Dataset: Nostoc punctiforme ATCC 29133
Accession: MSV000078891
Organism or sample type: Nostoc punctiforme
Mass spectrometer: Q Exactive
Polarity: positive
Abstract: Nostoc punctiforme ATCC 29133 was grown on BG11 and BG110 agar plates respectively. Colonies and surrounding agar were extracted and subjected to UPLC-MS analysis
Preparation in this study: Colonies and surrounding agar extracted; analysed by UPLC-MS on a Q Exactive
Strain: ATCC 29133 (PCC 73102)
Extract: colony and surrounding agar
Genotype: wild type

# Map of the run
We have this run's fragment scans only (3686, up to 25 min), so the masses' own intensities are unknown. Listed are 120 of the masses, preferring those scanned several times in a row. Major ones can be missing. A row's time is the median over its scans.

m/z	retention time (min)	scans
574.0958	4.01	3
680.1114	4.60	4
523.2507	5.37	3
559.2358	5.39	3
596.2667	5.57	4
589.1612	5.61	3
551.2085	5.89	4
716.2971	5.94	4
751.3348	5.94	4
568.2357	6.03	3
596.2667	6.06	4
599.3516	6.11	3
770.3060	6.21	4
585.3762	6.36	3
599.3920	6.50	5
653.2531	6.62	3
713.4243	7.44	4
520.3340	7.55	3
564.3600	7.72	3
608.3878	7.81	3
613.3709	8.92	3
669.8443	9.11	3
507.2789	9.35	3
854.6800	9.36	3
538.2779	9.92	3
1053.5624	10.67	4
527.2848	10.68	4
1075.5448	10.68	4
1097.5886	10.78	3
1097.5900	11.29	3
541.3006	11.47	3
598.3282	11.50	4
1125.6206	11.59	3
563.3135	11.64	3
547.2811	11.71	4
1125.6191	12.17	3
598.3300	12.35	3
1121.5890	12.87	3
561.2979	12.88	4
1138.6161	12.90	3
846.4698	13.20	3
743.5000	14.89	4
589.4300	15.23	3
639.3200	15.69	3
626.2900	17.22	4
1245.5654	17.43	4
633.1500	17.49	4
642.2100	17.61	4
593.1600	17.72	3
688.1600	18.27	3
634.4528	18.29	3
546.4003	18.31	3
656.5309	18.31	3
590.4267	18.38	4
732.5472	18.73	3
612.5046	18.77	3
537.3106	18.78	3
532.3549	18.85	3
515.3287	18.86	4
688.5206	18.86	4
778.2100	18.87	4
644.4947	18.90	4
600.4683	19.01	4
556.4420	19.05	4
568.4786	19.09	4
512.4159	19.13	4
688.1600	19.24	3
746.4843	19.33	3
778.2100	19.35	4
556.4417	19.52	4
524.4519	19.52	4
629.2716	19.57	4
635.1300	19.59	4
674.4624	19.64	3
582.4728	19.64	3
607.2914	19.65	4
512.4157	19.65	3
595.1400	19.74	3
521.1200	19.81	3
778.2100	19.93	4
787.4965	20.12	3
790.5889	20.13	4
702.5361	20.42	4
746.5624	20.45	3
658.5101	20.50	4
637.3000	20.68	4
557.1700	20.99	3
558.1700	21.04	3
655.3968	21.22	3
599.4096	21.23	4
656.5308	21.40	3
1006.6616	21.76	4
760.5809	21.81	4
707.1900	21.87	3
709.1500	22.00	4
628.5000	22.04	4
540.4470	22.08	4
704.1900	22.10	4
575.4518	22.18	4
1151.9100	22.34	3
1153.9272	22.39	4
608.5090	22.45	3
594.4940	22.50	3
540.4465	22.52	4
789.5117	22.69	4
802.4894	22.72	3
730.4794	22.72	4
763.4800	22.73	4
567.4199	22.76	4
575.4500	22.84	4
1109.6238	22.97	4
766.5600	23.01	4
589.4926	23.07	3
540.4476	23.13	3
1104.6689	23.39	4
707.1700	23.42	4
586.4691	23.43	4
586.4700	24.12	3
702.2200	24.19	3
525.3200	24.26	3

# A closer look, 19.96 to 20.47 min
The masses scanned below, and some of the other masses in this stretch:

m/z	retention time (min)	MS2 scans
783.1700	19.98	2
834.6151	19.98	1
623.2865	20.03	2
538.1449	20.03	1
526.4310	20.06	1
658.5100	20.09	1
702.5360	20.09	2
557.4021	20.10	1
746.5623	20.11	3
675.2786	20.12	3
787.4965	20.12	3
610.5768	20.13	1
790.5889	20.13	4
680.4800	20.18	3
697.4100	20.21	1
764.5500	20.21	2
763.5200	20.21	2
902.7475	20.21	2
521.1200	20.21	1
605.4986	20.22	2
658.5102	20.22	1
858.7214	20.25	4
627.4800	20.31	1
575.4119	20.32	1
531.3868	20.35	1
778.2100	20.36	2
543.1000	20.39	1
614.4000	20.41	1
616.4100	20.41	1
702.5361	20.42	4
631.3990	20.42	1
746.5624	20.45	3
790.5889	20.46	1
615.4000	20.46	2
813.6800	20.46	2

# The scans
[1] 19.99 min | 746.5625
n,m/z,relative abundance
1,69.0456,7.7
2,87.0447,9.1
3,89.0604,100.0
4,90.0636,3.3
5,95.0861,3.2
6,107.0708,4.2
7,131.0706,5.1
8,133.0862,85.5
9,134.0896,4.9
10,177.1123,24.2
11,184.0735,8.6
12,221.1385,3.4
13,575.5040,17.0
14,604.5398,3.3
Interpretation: Tentative composition C37H80NO13+. Estimated probability 0.66. Class: Organooxygen compounds.
Candidates for C37H76O13 [M+NH4]+, with the chance of each: CCCCCCCCCCCCCOCCOCCOCCOCCOCCOCCOCCOCCOCCOCCOCCOCCO: 0.16; CCCCCCCCCCCC(C)OCCOCCOCCOCCOCCOCCOCCOCCOCCOCCOCCOCCO (in silico): 0.06; not listed: 0.78
Assigned peaks: 87.0447 = C4H7O2+; 89.0604 = C4H9O2+; 107.0708 = C4H11O3+; 131.0706 = C6H11O3+; 133.0862 = C6H13O3+; 177.1123 = C8H17O4+

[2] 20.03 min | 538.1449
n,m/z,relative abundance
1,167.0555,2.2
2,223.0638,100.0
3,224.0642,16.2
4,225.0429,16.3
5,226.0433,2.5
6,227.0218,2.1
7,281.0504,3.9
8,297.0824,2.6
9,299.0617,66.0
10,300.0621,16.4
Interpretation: Reads as siloxane background ion. Estimated probability 0.95.

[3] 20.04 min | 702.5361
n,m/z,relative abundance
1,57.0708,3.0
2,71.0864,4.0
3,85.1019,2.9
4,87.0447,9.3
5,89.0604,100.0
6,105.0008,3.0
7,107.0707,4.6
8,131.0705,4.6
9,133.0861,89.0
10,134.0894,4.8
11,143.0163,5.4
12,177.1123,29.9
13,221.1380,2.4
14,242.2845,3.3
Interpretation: Tentative composition C35H76NO12+. Estimated probability 0.58.
Candidates for C35H72O12 [M+NH4]+, with the chance of each: CCCCCCCCCCCCCOCCOCCOCCOCCOCCOCCOCCOCCOCCOCCOCCO: 0.41; not listed: 0.59
Assigned peaks: 71.0864 = C5H11+; 87.0447 = C4H7O2+; 89.0604 = C4H9O2+; 107.0707 = C4H11O3+; 131.0705 = C6H11O3+; 133.0861 = C6H13O3+; 177.1123 = C8H17O4+

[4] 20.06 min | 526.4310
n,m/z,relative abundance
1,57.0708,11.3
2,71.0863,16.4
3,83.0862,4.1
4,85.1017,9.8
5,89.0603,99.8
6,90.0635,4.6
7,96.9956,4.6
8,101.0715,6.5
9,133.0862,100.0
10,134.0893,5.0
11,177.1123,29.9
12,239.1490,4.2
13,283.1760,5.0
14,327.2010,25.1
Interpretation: Tentatively CCCCCCCCCCCCCOCCOCCOCCOCCOCCOCCOCCO or a related isomer (C27H56O8, [M+NH4]+). Estimated probability 0.59. Class: Organooxygen compounds. A better scan would help confirm this.
Assigned peaks: 57.0708 = C4H9+; 71.0863 = C5H11+; 83.0862 = C6H11+; 85.1017 = C6H13+; 239.1490 = C10H23O6+; 283.1760 = C12H27O7+

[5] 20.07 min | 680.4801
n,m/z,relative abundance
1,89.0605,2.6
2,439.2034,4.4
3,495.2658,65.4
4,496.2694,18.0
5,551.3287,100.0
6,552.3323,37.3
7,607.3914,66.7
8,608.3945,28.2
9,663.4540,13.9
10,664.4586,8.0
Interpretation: Likely Tris(2,4-di-tert-butylphenyl)phosphate, CC(C)(C)c1ccc(OP(=O)(Oc2ccc(C(C)(C)C)cc2C(C)(C)C)Oc2ccc(C(C)(C)C)cc2C(C)(C)C)c(C(C)(C)C)c1 (C42H63O4P, [M+NH4]+). Estimated probability 0.80. Class: Organic phosphoric acids and derivatives.
Candidates for C42H63O4P [M+NH4]+, with the chance of each: Tris(2,4-di-tert-butylphenyl)phosphate, CC(C)(C)c1ccc(OP(=O)(Oc2ccc(C(C)(C)C)cc2C(C)(C)C)Oc2ccc(C(C)(C)C)cc2C(C)(C)C)c(C(C)(C)C)c1: 0.80; not listed: 0.20
Assigned peaks: 439.2034 = C26H32O4P+; 495.2658 = C30H40O4P+; 551.3287 = C34H48O4P+; 607.3914 = C38H56O4P+; 663.4540 = C42H64O4P+

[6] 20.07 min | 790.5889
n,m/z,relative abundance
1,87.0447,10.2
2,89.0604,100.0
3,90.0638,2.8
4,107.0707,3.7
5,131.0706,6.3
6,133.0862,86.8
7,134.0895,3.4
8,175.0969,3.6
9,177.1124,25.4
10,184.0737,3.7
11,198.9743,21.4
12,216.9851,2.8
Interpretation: Tentative composition C39H84NO14+. Estimated probability 0.58.
Candidates for C39H80O14 [M+NH4]+, with the chance of each: CCCCCCCCCCCCCOCCOCCOCCOCCOCCOCCOCCOCCOCCOCCOCCOCCOCCO: 0.47; not listed: 0.53
Assigned peaks: 87.0447 = C4H7O2+; 89.0604 = C4H9O2+; 131.0706 = C6H11O3+; 133.0862 = C6H13O3+; 177.1124 = C8H17O4+

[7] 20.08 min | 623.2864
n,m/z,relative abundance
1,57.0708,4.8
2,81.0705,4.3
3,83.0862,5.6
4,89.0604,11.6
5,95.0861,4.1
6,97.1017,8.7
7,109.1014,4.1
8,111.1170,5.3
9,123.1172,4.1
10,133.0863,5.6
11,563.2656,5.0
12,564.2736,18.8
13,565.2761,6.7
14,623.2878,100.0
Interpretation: Neutral losses: C2H4O2 to 563.2656. Small ions: 123.1172 C9H15+, 111.1170 C8H15+, 109.1014 C8H13+, 97.1017 C7H13+, 95.0861 C7H11+, 89.0604 C4H9O2+, 83.0862 C6H11+, 81.0705 C6H9+, 57.0708 C4H9+.

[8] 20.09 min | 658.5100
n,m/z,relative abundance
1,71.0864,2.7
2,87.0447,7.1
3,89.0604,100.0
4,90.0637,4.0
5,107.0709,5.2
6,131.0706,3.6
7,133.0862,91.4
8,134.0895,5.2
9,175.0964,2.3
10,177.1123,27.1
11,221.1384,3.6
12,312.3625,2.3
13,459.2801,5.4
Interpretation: Likely formula C33H68O11 ([M+NH4]+, ion C33H72NO11+). Estimated probability 0.77. Class: Organooxygen compounds.
Candidates for C33H68O11 [M+NH4]+, with the chance of each: C13-Alcohol-10-ethoxylate, CCCCCCCCCCCCCOCCOCCOCCOCCOCCOCCOCCOCCOCCOCCO: 0.23; CCCCCCCCCCCC(C)OCCOCCOCCOCCOCCOCCOCCOCCOCCOCCO: 0.20; CC(C)CCCCCCCCCCOCCOCCOCCOCCOCCOCCOCCOCCOCCOCCO: 0.05; not listed: 0.52
Assigned peaks: 87.0447 = C4H7O2+; 89.0604 = C4H9O2+; 107.0709 = C4H11O3+; 133.0862 = C6H13O3+; 177.1123 = C8H17O4+; 459.2801 = C20H43O11+

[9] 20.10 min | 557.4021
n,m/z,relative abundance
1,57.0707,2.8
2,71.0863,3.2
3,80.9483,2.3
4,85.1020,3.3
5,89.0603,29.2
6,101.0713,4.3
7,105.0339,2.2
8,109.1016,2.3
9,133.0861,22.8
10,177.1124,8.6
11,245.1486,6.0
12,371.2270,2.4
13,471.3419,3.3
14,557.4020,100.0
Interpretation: Small ions: 109.1016 C8H13+, 101.0713 C4H9N2O+, 89.0603 C4H9O2+, 85.1020 C6H13+, 71.0863 C5H11+, 57.0707 C4H9+.

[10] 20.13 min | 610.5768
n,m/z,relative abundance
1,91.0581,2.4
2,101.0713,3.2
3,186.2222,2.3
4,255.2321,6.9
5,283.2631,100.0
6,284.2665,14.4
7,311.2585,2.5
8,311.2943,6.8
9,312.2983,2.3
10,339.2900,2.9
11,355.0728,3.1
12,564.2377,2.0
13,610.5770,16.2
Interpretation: Tentative composition C38H76NO4+. Estimated probability 0.82.
Candidates for C38H76NO4 [M]+, with the chance of each: bis(2-hexadecanoyloxyethyl)-dimethylazanium, CCCCCCCCCCCCCCCC(=O)OCC[N+](C)(C)CCOC(=O)CCCCCCCCCCCCCCC: 0.36; not listed: 0.64
Assigned peaks: 255.2321 = C16H31O2+; 283.2631 = C18H35O2+; 311.2943 = C20H39O2+; 610.5770 = C38H76NO4+ (precursor)

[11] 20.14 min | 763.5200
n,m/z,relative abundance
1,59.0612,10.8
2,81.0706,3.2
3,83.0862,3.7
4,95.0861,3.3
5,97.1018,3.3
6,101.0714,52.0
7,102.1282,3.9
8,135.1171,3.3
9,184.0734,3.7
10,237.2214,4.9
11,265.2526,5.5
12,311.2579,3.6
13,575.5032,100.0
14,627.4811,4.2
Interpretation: Small ions: 101.0714 C4H9N2O+, 59.0612 C2H7N2+.

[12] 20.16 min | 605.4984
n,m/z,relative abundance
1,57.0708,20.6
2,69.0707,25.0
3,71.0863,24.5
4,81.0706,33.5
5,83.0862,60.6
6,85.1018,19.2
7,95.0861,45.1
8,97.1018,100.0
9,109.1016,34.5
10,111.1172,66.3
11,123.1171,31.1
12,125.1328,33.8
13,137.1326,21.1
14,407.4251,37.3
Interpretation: Tentatively CC(O)CCCCCCCCCCCCCCCCCCCCCCCC(O)CCOC1OC(CO)C(O)C(O)C1O or a related isomer (C34H68O8, [M+H]+). Estimated probability 0.62. Class: Fatty Acyls.
Assigned peaks: 57.0708 = C4H9+; 69.0707 = C5H9+; 71.0863 = C5H11+; 81.0706 = C6H9+; 83.0862 = C6H11+; 85.1018 = C6H13+; 95.0861 = C7H11+; 97.1018 = C7H13+; 109.1016 = C8H13+; 111.1172 = C8H15+; 123.1171 = C9H15+; 125.1328 = C9H17+; 137.1326 = C10H17+; 407.4251 = C28H55O+

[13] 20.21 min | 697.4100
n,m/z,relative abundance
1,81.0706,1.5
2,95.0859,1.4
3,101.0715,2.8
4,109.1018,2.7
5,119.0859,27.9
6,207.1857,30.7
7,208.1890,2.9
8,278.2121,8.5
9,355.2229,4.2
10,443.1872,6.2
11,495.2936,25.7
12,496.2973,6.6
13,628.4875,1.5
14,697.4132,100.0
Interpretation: Small ions: 119.0859 C9H11+, 109.1018 C8H13+, 101.0715 C4H9N2O+.

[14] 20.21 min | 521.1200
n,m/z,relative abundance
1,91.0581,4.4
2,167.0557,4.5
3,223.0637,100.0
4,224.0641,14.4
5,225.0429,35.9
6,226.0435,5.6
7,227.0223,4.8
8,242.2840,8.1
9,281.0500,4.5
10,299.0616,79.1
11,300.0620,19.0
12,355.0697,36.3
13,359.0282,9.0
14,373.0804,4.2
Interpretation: Reads as siloxane background ion. Estimated probability 0.95.

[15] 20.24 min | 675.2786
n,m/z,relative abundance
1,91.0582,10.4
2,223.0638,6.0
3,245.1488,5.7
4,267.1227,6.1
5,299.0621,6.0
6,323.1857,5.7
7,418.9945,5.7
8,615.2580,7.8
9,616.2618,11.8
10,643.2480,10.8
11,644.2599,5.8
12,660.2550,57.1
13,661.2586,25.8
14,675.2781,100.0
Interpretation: Neutral losses: C2H4O2 to 615.2580.

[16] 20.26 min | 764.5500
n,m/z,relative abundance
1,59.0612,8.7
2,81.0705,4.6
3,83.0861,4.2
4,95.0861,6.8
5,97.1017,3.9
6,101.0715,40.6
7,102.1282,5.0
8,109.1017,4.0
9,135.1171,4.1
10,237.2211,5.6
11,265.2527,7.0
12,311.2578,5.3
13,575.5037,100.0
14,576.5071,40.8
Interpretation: Small ions: 102.1282 C6H16N+, 101.0715 C4H9N2O+, 95.0861 C7H11+, 59.0612 C2H7N2+.

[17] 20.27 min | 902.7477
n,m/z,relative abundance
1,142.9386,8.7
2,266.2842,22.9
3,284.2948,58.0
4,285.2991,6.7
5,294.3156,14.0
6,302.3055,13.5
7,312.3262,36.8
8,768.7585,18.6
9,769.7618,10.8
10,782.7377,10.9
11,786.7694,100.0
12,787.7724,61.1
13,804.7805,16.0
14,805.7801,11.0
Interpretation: No confident match or formula.

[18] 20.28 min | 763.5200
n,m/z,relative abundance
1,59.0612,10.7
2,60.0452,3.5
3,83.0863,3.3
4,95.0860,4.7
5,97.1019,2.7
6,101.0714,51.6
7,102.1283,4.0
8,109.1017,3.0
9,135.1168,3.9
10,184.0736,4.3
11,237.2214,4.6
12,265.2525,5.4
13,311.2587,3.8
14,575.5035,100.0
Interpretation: Small ions: 101.0714 C4H9N2O+, 59.0612 C2H7N2+.

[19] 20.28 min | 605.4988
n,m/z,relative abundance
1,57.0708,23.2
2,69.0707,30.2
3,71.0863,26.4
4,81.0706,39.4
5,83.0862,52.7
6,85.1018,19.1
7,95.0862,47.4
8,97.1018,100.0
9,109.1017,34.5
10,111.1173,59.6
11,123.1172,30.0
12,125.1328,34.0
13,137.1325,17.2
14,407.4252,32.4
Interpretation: Tentatively CC(O)CCCCCCCCCCCCCCCCCCCCCCCC(O)CCOC1OC(CO)C(O)C(O)C1O or a related isomer (C34H68O8, [M+H]+). Estimated probability 0.62. Class: Fatty Acyls.
Assigned peaks: 57.0708 = C4H9+; 69.0707 = C5H9+; 71.0863 = C5H11+; 81.0706 = C6H9+; 83.0862 = C6H11+; 85.1018 = C6H13+; 95.0862 = C7H11+; 97.1018 = C7H13+; 109.1017 = C8H13+; 111.1173 = C8H15+; 123.1172 = C9H15+; 125.1328 = C9H17+; 137.1325 = C10H17+; 407.4252 = C28H55O+

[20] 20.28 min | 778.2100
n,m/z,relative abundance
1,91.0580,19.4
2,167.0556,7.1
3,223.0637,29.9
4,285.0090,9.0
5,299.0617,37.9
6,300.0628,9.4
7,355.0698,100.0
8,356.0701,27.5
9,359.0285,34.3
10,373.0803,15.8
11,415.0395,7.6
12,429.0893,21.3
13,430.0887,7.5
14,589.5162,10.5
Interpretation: Reads as siloxane background ion. Estimated probability 0.95.

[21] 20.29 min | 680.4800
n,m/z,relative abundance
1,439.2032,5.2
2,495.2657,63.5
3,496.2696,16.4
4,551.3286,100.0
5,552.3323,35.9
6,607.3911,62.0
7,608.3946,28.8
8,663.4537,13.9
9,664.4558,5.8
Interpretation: Likely Tris(2,4-di-tert-butylphenyl)phosphate, CC(C)(C)c1ccc(OP(=O)(Oc2ccc(C(C)(C)C)cc2C(C)(C)C)Oc2ccc(C(C)(C)C)cc2C(C)(C)C)c(C(C)(C)C)c1 (C42H63O4P, [M+NH4]+). Estimated probability 0.80. Class: Organic phosphoric acids and derivatives.
Candidates for C42H63O4P [M+NH4]+, with the chance of each: Tris(2,4-di-tert-butylphenyl)phosphate, CC(C)(C)c1ccc(OP(=O)(Oc2ccc(C(C)(C)C)cc2C(C)(C)C)Oc2ccc(C(C)(C)C)cc2C(C)(C)C)c(C(C)(C)C)c1: 0.80; not listed: 0.20
Assigned peaks: 439.2032 = C26H32O4P+; 495.2657 = C30H40O4P+; 551.3286 = C34H48O4P+; 607.3911 = C38H56O4P+; 663.4537 = C42H64O4P+

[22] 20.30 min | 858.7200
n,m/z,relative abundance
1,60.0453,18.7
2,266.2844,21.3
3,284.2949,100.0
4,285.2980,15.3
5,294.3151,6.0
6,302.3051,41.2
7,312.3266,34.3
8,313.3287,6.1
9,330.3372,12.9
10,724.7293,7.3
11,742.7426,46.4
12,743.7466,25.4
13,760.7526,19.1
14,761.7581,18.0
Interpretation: Small ions: 60.0453 C2H6NO+.

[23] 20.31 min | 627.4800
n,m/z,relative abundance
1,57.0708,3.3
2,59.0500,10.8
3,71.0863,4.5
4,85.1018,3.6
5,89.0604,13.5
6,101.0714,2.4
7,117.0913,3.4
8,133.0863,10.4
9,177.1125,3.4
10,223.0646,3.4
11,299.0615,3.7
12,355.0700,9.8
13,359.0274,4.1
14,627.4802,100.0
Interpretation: Tentatively CC(O)CCCCCCCCCCCCCCCCCCCCCCCC(O)CCOC1OC(CO)C(O)C(O)C1O or a related isomer (C34H68O8, [M+Na]+). Estimated probability 0.57. Class: Fatty Acyls. Another ion of the same compound would help confirm this.
Assigned peaks: 57.0708 = C4H9+; 59.0500 = C3H7O+; 71.0863 = C5H11+; 85.1018 = C6H13+; 117.0913 = C6H13O2+; 627.4802 = C34H68NaO8+ (precursor)

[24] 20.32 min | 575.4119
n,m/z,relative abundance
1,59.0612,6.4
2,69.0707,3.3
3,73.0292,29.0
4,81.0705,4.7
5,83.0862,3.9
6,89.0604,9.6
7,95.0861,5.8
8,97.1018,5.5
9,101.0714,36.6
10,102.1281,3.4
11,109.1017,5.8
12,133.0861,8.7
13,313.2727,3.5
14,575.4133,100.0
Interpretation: Likely formula C29H60O9 ([M+Na]+, ion C29H60NaO9+). Another ion of the same compound would help confirm this. Estimated probability 0.79.
Assigned peaks: 69.0707 = C5H9+; 73.0292 = C3H5O2+; 81.0705 = C6H9+; 83.0862 = C6H11+; 89.0604 = C4H9O2+; 95.0861 = C7H11+; 97.1018 = C7H13+; 109.1017 = C8H13+; 133.0861 = C6H13O3+; 575.4133 = C29H60NaO9+ (precursor)

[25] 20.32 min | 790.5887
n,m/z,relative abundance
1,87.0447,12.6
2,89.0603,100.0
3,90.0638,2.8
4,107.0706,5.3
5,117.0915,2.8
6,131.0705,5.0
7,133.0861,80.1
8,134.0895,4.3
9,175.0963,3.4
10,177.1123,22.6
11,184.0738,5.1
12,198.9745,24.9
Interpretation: Tentative composition C39H84NO14+. Estimated probability 0.58.
Candidates for C39H80O14 [M+NH4]+, with the chance of each: CCCCCCCCCCCCCOCCOCCOCCOCCOCCOCCOCCOCCOCCOCCOCCOCCOCCO: 0.47; not listed: 0.53
Assigned peaks: 87.0447 = C4H7O2+; 89.0603 = C4H9O2+; 107.0706 = C4H11O3+; 131.0705 = C6H11O3+; 133.0861 = C6H13O3+; 177.1123 = C8H17O4+

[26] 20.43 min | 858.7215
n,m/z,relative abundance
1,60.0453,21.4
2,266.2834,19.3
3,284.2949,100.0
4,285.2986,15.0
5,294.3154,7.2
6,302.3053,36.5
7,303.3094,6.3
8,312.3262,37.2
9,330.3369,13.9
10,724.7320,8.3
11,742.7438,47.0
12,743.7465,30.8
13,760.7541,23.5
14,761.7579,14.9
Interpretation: Small ions: 60.0453 C2H6NO+.

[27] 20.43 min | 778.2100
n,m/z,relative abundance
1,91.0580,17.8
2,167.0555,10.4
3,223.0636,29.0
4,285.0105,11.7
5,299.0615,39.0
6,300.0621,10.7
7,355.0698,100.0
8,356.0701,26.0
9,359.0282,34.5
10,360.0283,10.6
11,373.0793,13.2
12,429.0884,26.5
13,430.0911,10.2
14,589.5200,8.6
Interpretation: Reads as siloxane background ion. Estimated probability 0.95.

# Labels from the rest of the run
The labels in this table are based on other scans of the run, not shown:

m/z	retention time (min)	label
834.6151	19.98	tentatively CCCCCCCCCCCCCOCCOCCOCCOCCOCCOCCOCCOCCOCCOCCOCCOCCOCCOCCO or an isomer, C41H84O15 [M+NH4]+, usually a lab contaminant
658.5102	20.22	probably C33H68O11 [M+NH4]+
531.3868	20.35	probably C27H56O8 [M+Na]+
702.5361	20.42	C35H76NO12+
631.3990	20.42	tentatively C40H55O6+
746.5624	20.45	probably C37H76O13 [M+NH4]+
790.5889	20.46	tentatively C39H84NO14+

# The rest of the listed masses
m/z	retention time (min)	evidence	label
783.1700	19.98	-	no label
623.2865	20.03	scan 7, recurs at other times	no label (perhaps background, or a peak's tail)
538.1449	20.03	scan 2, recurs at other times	probably a siloxane background ion (perhaps background, or a peak's tail)
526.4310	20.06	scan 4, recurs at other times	tentatively CCCCCCCCCCCCCOCCOCCOCCOCCOCCOCCOCCO or an isomer, C27H56O8 [M+NH4]+, usually a lab contaminant (perhaps background, or a peak's tail)
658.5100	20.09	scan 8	probably C33H68O11 [M+NH4]+
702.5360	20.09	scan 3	tentatively C35H76NO12+
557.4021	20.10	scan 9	no label
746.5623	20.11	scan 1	tentatively C37H80NO13+
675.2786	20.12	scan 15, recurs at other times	no label (perhaps background, or a peak's tail)
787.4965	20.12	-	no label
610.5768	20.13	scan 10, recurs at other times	tentatively C38H76NO4+ (perhaps background, or a peak's tail)
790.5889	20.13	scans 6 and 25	tentatively C39H84NO14+
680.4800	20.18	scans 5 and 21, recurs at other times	likely Tris(2,4-di-tert-butylphenyl)phosphate, C42H63O4P [M+NH4]+, usually a lab contaminant (perhaps background, or a peak's tail)
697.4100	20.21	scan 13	no label
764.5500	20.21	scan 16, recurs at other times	no label (perhaps background, or a peak's tail)
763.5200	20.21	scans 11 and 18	no label
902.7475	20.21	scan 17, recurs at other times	no label (perhaps background, or a peak's tail)
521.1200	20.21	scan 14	probably a siloxane background ion
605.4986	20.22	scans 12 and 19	tentatively CC(O)CCCCCCCCCCCCCCCCCCCCCCCC(O)CCOC1OC(CO)C(O)C(O)C1O or an isomer, C34H68O8 [M+H]+
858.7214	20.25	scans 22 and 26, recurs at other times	no label (perhaps background, or a peak's tail)
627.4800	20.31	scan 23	tentatively CC(O)CCCCCCCCCCCCCCCCCCCCCCCC(O)CCOC1OC(CO)C(O)C(O)C1O or an isomer, C34H68O8 [M+Na]+
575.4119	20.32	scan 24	probably C29H60O9 [M+Na]+
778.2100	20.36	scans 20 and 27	probably a siloxane background ion
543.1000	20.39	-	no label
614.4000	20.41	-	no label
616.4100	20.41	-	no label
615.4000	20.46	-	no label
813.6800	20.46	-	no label